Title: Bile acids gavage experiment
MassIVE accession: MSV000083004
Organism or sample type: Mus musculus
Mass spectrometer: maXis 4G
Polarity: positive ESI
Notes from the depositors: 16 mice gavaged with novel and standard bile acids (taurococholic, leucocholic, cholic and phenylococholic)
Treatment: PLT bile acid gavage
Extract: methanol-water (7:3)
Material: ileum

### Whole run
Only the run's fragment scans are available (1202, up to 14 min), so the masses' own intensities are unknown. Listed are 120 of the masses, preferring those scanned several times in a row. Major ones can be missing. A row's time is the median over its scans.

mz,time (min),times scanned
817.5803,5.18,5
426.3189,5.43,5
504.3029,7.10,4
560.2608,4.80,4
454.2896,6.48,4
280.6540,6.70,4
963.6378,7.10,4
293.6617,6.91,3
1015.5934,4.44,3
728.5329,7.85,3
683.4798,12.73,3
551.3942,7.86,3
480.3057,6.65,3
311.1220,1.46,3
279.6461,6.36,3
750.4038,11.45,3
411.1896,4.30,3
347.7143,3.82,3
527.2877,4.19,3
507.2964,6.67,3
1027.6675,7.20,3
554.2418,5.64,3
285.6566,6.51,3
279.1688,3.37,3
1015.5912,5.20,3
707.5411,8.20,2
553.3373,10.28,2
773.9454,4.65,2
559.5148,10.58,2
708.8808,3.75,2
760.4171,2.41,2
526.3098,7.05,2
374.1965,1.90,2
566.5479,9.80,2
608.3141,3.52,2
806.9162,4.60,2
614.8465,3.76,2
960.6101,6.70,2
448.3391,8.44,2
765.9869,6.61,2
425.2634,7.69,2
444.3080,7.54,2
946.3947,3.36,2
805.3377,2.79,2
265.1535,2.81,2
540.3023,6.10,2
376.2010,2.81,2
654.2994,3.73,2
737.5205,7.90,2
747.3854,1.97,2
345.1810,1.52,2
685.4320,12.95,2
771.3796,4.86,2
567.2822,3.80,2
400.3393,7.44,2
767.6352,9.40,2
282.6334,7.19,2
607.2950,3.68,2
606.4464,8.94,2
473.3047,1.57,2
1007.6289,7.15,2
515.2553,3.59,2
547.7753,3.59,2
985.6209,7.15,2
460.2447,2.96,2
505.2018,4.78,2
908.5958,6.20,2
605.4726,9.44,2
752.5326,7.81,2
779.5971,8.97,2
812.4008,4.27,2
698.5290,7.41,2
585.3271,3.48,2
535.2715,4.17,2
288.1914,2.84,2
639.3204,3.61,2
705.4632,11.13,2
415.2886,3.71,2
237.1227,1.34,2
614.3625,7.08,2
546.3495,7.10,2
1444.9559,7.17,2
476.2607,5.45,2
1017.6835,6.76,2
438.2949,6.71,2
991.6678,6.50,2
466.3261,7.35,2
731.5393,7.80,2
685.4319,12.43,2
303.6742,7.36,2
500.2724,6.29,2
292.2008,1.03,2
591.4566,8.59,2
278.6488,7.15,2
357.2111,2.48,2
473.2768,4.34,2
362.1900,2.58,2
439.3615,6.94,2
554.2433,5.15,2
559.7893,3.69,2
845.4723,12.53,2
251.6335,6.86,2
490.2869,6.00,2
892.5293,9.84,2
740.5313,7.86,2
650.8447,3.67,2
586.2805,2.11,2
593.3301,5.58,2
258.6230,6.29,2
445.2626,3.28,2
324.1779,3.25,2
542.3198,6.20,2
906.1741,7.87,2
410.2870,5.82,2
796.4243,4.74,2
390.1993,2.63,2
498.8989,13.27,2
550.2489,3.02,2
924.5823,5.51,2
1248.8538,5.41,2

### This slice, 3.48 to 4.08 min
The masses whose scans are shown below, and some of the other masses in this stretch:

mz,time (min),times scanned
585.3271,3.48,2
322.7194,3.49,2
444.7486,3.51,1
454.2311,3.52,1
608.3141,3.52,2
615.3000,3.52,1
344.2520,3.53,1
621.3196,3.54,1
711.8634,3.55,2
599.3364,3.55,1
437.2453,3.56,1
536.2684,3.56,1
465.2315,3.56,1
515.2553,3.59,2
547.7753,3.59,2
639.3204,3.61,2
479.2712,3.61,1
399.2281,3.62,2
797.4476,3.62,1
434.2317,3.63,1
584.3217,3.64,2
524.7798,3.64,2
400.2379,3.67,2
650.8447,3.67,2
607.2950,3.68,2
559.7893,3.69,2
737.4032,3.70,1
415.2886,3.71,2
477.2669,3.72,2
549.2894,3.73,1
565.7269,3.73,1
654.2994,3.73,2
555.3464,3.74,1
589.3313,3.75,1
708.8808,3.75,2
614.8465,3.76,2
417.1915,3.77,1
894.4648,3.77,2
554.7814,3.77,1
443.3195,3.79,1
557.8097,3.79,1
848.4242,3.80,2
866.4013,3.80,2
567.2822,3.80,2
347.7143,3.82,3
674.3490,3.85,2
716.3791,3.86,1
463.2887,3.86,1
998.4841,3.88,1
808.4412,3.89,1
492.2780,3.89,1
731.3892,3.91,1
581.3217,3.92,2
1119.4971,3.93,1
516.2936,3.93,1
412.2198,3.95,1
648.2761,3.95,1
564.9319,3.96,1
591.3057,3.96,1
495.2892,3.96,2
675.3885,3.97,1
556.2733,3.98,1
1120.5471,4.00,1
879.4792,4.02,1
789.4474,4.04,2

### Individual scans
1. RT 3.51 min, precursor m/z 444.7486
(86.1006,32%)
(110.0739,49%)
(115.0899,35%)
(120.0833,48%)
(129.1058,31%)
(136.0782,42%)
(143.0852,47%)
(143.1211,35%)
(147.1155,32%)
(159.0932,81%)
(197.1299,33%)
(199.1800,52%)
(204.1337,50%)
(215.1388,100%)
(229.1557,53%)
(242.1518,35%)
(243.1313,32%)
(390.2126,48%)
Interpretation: Not annotated.

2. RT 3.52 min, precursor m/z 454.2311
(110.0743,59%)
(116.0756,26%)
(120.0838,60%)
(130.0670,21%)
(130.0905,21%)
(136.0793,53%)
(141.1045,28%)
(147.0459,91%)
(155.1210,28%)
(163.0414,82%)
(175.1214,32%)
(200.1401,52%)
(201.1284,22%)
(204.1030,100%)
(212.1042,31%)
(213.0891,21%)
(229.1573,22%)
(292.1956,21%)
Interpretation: Likely formula C25H31N3O5 ([M+H]+, ion C25H32N3O5+).

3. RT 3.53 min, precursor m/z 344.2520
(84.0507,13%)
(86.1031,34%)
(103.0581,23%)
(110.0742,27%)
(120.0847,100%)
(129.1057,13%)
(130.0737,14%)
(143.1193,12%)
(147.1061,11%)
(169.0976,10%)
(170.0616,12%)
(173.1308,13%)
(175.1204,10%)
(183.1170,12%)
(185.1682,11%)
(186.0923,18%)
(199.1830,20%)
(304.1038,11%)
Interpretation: Tentative composition C17H34N3O4+. A better scan would help confirm this. Much of the strong signal is not assigned to this ion.

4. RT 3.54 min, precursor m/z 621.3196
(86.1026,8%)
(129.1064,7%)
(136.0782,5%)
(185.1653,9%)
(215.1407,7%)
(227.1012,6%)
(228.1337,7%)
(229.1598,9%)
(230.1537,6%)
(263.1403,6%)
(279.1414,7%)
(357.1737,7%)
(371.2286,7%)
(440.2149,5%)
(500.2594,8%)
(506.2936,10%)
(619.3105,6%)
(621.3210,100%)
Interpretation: Likely formula C27H46N6O9 ([M+Na]+, ion C27H46N6NaO9+). (p = 0.92). Class: Polypeptides. This ion alone may not settle the call.
Fragment ions:
- 621.3210 = C27H46N6NaO9+ (precursor)
- 500.2594 = C21H39N3NaO9+
- 357.1737 = C10H25N6O8+
- 263.1403 = C14H19N2O3+
- 229.1598 = C16H21O+
- 228.1337 = C8H19N3NaO3+
- 227.1012 = C8H16N2NaO4+
- 185.1653 = C10H21N2O+

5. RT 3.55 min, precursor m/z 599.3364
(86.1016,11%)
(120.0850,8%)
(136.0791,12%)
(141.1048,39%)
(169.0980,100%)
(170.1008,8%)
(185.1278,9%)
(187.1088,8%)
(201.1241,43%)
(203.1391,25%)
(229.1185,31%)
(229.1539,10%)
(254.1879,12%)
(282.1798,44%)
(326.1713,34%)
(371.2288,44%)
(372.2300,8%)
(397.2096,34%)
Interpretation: Elutes with scan 4, and together they fit one molecule, C27H46N6O9, as [M+Na]+ there and [M+H]+ here. So this ion is probably C27H47N6O9+.
Fragment ions:
- 397.2096 = C18H29N4O6+
- 254.1879 = C13H24N3O2+
- 229.1185 = C10H17N2O4+
- 203.1391 = C9H19N2O3+
- 201.1241 = C9H17N2O3+
- 187.1088 = C8H15N2O3+
- 169.0980 = C8H13N2O2+

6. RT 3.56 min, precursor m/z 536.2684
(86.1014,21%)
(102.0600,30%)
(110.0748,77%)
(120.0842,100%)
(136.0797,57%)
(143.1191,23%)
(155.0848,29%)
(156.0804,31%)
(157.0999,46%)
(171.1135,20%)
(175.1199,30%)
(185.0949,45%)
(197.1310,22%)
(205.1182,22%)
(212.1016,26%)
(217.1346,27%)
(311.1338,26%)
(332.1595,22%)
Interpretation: Likely formula C25H37N5O8 ([M+H]+, ion C25H38N5O8+). A better scan would help confirm this. (p = 0.87).
Fragment ions:
- 217.1346 = C13H17N2O+
- 185.0949 = C11H11N3+•
- 175.1199 = C6H15N4O2+
- 171.1135 = C8H15N2O2+
- 143.1191 = C7H15N2O+

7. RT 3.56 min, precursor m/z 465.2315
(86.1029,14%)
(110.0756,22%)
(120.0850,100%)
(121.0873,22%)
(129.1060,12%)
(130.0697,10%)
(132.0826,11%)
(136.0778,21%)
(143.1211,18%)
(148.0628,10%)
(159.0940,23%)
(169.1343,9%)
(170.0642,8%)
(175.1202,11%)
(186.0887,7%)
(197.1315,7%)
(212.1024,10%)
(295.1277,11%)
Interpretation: Composition C22H33N4O7+; not identified further. A better scan would help confirm this. Much of the strong signal is not assigned to this ion.

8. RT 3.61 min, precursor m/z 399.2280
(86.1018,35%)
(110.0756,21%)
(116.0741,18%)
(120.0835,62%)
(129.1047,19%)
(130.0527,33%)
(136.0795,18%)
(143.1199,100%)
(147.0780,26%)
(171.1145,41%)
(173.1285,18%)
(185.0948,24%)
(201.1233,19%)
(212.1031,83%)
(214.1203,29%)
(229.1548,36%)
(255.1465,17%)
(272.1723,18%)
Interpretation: Unknown.

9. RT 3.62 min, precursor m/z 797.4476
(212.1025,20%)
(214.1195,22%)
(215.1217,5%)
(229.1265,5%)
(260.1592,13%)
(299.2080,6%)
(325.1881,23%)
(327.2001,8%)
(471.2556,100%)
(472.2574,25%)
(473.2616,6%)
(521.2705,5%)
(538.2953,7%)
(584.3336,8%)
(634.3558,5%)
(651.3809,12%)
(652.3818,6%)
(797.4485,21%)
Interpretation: Likely formula C35H60N10O11 ([M+H]+, ion C35H61N10O11+). (p = 0.70).
Fragment ions:
- 797.4485 = C35H61N10O11+ (precursor)
- 651.3809 = C25H51N10O10+
- 538.2953 = C19H40N9O9+
- 214.1195 = C9H16N3O3+

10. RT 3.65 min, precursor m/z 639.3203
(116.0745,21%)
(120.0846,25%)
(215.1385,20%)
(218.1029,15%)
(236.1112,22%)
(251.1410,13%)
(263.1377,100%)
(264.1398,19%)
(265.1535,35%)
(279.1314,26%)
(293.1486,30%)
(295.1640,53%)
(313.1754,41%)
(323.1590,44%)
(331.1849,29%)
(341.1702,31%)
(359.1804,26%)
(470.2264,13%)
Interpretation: Tentative composition C30H47N4O11+. (p = 0.64).
Possible structures for C30H46N4O11 [M+H]+ (probability):
- CC(C)CC(NC(=O)C(NCC(=O)C(O)C(O)C(O)CO)C(C)O)C(=O)NC(Cc1ccccc1)C(=O)N1CCCC1C(=O)O (in silico): 14%
- none of these: 86%
Fragment ions:
- 331.1849 = C10H27N4O8+
- 279.1314 = C9H19N4O6+
- 251.1410 = C13H19N2O3+
- 218.1029 = C9H16NO5+

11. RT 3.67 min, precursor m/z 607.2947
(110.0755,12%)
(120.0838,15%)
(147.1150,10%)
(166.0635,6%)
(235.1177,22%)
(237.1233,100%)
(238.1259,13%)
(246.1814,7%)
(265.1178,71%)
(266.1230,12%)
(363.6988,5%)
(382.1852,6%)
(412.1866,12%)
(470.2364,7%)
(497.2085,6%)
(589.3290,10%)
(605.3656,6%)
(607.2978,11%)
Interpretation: Tentative composition C29H43N4O10+. This ion alone may not settle the call. (p = 0.55).
Fragment ions:
- 607.2978 = C29H43N4O10+ (precursor)
- 246.1814 = C11H24N3O3+
- 237.1233 = C12H17N2O3+
- 235.1177 = C10H19O6+

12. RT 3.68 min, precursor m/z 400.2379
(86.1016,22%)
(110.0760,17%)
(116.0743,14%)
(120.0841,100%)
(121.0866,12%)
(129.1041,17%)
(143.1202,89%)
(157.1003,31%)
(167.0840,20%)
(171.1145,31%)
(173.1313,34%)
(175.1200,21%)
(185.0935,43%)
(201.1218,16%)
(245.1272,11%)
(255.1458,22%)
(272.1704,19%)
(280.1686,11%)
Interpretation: Unassigned.

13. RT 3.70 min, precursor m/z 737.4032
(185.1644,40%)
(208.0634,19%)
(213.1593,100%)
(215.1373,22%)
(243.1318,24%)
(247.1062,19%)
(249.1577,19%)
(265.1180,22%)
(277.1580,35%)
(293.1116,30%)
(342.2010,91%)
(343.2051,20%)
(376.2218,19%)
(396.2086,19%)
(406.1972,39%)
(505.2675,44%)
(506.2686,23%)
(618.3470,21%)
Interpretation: Likely formula C35H56N6O11 ([M+H]+, ion C35H57N6O11+). (p = 0.93).
Fragment ions:
- 618.3470 = C28H50N4O11+•
- 376.2218 = C15H30N5O6+
- 342.2010 = C11H28N5O7+
- 293.1116 = C9H17N4O7+
- 277.1580 = C18H19N3+•
- 249.1577 = C9H21N4O4+
- 243.1318 = C6H19N4O6+
- 208.0634 = C11H6N5+

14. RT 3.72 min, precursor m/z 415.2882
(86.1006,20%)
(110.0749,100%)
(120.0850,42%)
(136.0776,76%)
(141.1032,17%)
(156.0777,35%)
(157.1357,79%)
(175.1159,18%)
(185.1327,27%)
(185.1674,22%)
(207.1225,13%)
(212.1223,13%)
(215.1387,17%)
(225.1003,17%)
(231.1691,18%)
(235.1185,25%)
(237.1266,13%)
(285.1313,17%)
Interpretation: Low-mass fragments fit 141.1032 C7H13N2O+.

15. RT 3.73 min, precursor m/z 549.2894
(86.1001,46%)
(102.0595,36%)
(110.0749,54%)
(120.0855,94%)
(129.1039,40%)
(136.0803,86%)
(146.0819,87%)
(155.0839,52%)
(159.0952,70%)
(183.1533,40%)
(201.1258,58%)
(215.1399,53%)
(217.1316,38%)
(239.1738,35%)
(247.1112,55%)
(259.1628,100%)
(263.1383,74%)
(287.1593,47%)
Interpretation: Low-mass fragments fit 146.0819 C6H12NO3+.

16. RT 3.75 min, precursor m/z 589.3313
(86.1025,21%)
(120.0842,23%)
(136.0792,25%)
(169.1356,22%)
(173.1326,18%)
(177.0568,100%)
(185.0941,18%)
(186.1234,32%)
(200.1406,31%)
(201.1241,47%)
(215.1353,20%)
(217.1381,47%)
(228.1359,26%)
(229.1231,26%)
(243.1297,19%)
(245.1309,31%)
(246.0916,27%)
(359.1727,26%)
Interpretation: Low-mass fragments fit 173.1326 C13H17+.

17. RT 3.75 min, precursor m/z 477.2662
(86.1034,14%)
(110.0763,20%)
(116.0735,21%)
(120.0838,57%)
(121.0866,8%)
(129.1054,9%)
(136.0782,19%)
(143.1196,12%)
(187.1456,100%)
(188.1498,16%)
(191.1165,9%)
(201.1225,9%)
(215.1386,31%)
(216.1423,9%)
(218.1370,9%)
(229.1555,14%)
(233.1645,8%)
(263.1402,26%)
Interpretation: Likely formula C24H36N4O6 ([M+H]+, ion C24H37N4O6+).

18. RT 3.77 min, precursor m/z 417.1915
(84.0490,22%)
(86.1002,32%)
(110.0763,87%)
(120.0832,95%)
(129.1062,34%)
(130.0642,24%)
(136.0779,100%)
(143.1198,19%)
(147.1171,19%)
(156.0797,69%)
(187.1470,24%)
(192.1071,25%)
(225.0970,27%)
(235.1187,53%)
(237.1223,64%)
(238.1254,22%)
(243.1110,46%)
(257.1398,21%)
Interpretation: Low-mass fragments fit 147.1171 C11H15+.

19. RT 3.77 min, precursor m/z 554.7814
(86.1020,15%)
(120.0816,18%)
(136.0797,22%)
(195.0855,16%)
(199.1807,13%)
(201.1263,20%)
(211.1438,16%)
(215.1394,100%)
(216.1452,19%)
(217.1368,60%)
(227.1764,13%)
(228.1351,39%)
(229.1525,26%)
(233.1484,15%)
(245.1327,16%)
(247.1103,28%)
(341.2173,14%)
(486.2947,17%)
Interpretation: Low-mass fragments fit 120.0816 C8H10N+. Possible markers: 120.0816 (phenylalanine immonium).

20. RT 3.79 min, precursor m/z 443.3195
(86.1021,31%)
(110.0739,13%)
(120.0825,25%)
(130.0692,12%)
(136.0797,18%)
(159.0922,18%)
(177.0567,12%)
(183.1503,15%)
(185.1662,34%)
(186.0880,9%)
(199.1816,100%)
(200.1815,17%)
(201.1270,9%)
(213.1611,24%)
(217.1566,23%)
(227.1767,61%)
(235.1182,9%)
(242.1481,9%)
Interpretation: Tentative composition C22H43N4O5+. (p = 0.53).
Possible structures for C22H42N4O5 [M+H]+ (probability):
- CCC(C)C(N)C(=O)NC(C(=O)NC(C(=O)NC(C(=O)O)C(C)C)C(C)C)C(C)CC: 16%
- CC(C)CC(NC(=O)C(NC(=O)C(CC(C)C)NC(=O)C(N)C(C)C)C(C)C)C(=O)O: 4%
- none of these: 80%
Fragment ions:
- 227.1767 = C12H23N2O2+
- 217.1566 = C10H21N2O3+
- 213.1611 = C11H21N2O2+
- 199.1816 = C11H23N2O+
- 186.0880 = C7H12N3O3+
- 185.1662 = C10H21N2O+
- 183.1503 = C10H19N2O+
- 159.0922 = C10H11N2+

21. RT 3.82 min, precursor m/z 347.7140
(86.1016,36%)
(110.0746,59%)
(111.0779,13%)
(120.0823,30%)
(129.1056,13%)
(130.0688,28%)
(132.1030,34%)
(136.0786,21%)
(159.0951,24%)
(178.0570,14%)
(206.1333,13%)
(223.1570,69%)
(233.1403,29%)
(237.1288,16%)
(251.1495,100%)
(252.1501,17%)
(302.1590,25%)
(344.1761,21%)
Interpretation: Low-mass fragments fit 132.1030 C6H14NO2+, 120.0823 C8H10N+. Possible markers: 120.0823 (phenylalanine immonium).

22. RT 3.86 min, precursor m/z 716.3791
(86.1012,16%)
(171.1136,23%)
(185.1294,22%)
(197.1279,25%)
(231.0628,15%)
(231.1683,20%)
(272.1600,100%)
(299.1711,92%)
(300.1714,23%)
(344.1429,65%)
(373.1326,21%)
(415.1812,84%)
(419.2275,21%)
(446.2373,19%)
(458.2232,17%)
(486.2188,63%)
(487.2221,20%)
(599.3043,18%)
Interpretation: Best formula C41H46FN9O2 as [M+H]+; not identified further.
Fragment ions:
- 599.3043 = C36H36FN8+
- 373.1326 = C19H14FN8+
- 344.1429 = C21H18N3O2+
- 299.1711 = C19H22FNO+•
- 185.1294 = C9H17N2O2+
- 171.1136 = C8H15N2O2+

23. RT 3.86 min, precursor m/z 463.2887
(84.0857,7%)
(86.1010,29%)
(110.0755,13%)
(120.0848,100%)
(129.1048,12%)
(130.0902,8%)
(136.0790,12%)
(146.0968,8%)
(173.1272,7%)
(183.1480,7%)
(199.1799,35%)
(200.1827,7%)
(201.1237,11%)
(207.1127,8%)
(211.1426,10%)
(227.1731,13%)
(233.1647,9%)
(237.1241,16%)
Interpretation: Tentative composition C24H39N4O5+. Much of the strong signal is not assigned to this ion.

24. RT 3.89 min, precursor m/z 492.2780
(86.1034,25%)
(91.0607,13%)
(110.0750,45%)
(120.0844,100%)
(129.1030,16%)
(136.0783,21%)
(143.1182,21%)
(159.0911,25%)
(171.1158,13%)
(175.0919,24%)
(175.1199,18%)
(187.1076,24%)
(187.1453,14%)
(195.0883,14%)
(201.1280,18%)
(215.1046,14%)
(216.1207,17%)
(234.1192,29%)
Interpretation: Low-mass fragments fit 129.1030 C6H13N2O+.

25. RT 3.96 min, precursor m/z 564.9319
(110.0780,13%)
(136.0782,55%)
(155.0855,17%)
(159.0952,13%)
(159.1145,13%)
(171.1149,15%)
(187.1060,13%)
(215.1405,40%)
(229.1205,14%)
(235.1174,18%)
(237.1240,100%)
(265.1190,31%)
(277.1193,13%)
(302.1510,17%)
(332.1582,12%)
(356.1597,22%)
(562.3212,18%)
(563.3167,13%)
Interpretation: Low-mass fragments fit 155.0855 C12H11+.

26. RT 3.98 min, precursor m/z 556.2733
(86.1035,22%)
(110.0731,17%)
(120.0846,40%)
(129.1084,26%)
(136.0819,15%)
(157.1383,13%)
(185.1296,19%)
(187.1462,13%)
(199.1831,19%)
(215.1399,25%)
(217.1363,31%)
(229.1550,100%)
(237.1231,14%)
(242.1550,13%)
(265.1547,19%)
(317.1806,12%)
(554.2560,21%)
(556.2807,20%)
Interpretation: [M+H]+ of C28H37N5O7; a weak lead is Leu-enkephalin, CC(C)CC(NC(=O)C(Cc1ccccc1)NC(=O)CNC(=O)CNC(=O)C(N)Cc1ccc(O)cc1)C(=O)O or something close to it. (p = 0.58).
Possible structures for C28H37N5O7 [M+H]+ (probability):
- Leu-enkephalin, CC(C)CC(NC(=O)C(Cc1ccccc1)NC(=O)CNC(=O)CNC(=O)C(N)Cc1ccc(O)cc1)C(=O)O: 38%
- none of these: 62%
Fragment ions:
- 556.2807 = C28H38N5O7+ (precursor)
- 317.1806 = C22H23NO+•
- 242.1550 = C16H20NO+
- 229.1550 = C11H21N2O3+
- 215.1399 = C10H19N2O3+
- 185.1296 = C9H17N2O2+

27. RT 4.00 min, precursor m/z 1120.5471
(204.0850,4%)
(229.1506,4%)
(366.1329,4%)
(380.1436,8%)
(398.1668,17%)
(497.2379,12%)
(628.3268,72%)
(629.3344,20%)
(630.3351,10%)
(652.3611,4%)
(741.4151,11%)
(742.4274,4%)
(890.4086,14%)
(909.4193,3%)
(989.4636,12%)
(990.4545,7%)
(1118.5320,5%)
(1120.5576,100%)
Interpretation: Tentative composition C53H86NO24+. (p = 0.52).
Fragment ions:
- 1120.5576 = C53H86NO24+ (precursor)
- 990.4545 = C46H72NO22+
- 989.4636 = C47H73O22+
- 909.4193 = C38H69O24+
- 890.4086 = C41H64NO20+
- 742.4274 = C34H64NO16+
- 741.4151 = C31H65O19+
- 629.3344 = C35H49O10+
- 628.3268 = C35H48O10+•
- 398.1668 = C15H28NO11+

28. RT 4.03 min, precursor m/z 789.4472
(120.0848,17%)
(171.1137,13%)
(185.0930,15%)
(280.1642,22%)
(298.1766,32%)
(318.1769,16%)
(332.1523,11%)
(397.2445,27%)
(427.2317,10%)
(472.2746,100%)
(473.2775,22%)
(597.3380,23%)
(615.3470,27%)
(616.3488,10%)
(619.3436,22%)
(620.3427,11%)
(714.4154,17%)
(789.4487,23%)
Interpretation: Likely formula C38H60N8O10 ([M+H]+, ion C38H61N8O10+). (p = 0.95).
Fragment ions:
- 789.4487 = C38H61N8O10+ (precursor)
- 472.2746 = C16H38N7O9+
- 298.1766 = C14H24N3O4+
- 185.0930 = C8H13N2O3+
- 171.1137 = C8H15N2O2+

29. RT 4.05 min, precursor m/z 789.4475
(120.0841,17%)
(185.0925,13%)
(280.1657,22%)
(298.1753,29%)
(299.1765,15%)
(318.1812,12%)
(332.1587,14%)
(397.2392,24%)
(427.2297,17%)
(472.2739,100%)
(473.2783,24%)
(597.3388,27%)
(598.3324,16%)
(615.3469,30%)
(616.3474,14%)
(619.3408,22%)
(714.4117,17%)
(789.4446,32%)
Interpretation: Likely formula C38H60N8O10 ([M+H]+, ion C38H61N8O10+). (p = 0.93).
Fragment ions:
- 714.4117 = C37H56N5O9+ (loss of CH5N3O)
- 332.1587 = C12H22N5O6+
- 299.1765 = C18H23N2O2+
- 185.0925 = C8H13N2O3+

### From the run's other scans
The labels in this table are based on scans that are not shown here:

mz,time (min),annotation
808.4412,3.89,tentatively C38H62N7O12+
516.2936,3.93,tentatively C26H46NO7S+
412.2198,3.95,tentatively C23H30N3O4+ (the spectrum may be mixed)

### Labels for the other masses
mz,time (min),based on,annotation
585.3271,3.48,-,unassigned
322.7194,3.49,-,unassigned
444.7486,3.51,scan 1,unassigned
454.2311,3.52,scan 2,probably C25H31N3O5 [M+H]+
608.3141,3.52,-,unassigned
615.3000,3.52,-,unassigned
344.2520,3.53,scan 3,tentatively C17H34N3O4+ (the spectrum may be mixed)
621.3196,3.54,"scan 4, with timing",probably [M+Na]+ of the molecule that gives 599.3364 (C27H46N6O9)
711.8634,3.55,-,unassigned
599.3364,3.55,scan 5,probably C27H46N6O9 [M+H]+
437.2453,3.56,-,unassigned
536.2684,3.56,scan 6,probably C25H37N5O8 [M+H]+
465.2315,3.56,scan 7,probably C22H33N4O7+ (the spectrum may be mixed)
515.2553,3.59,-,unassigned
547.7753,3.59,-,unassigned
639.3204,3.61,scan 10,tentatively C30H47N4O11+
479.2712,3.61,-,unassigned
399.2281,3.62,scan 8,unassigned
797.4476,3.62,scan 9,probably C35H60N10O11 [M+H]+
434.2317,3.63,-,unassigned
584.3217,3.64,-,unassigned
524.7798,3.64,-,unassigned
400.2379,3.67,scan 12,unassigned
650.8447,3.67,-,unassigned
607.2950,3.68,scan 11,tentatively C29H43N4O10+
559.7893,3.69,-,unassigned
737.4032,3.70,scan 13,probably C35H56N6O11 [M+H]+
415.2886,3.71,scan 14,unassigned
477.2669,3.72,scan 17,probably C24H36N4O6 [M+H]+
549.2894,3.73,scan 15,unassigned
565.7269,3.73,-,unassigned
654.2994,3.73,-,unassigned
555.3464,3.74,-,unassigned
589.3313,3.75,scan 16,unassigned
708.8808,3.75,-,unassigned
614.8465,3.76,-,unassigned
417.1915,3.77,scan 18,unassigned
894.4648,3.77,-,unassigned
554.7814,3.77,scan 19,unassigned
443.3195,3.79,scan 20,tentatively C22H43N4O5+
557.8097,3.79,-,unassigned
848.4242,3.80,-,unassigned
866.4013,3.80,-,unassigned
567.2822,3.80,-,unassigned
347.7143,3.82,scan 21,unassigned
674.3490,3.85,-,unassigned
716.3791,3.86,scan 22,probably C41H46FN9O2 [M+H]+
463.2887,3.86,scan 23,tentatively C24H39N4O5+ (the spectrum may be mixed)
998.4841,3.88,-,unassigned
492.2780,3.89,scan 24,unassigned
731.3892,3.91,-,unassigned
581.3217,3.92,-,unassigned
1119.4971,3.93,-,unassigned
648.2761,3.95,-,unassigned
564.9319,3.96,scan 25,unassigned
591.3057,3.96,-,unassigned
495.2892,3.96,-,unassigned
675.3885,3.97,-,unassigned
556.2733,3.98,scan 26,"tentatively Leu-enkephalin or an isomer, C28H37N5O7 [M+H]+, often an added standard"
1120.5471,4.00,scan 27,tentatively C53H86NO24+
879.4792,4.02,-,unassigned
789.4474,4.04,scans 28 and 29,probably C38H60N8O10 [M+H]+

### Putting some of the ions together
- At 3.55 min, 2 masses probably come from one molecule, C27H46N6O9: 599.3364 [M+H]+ and 621.3196 [M+Na]+.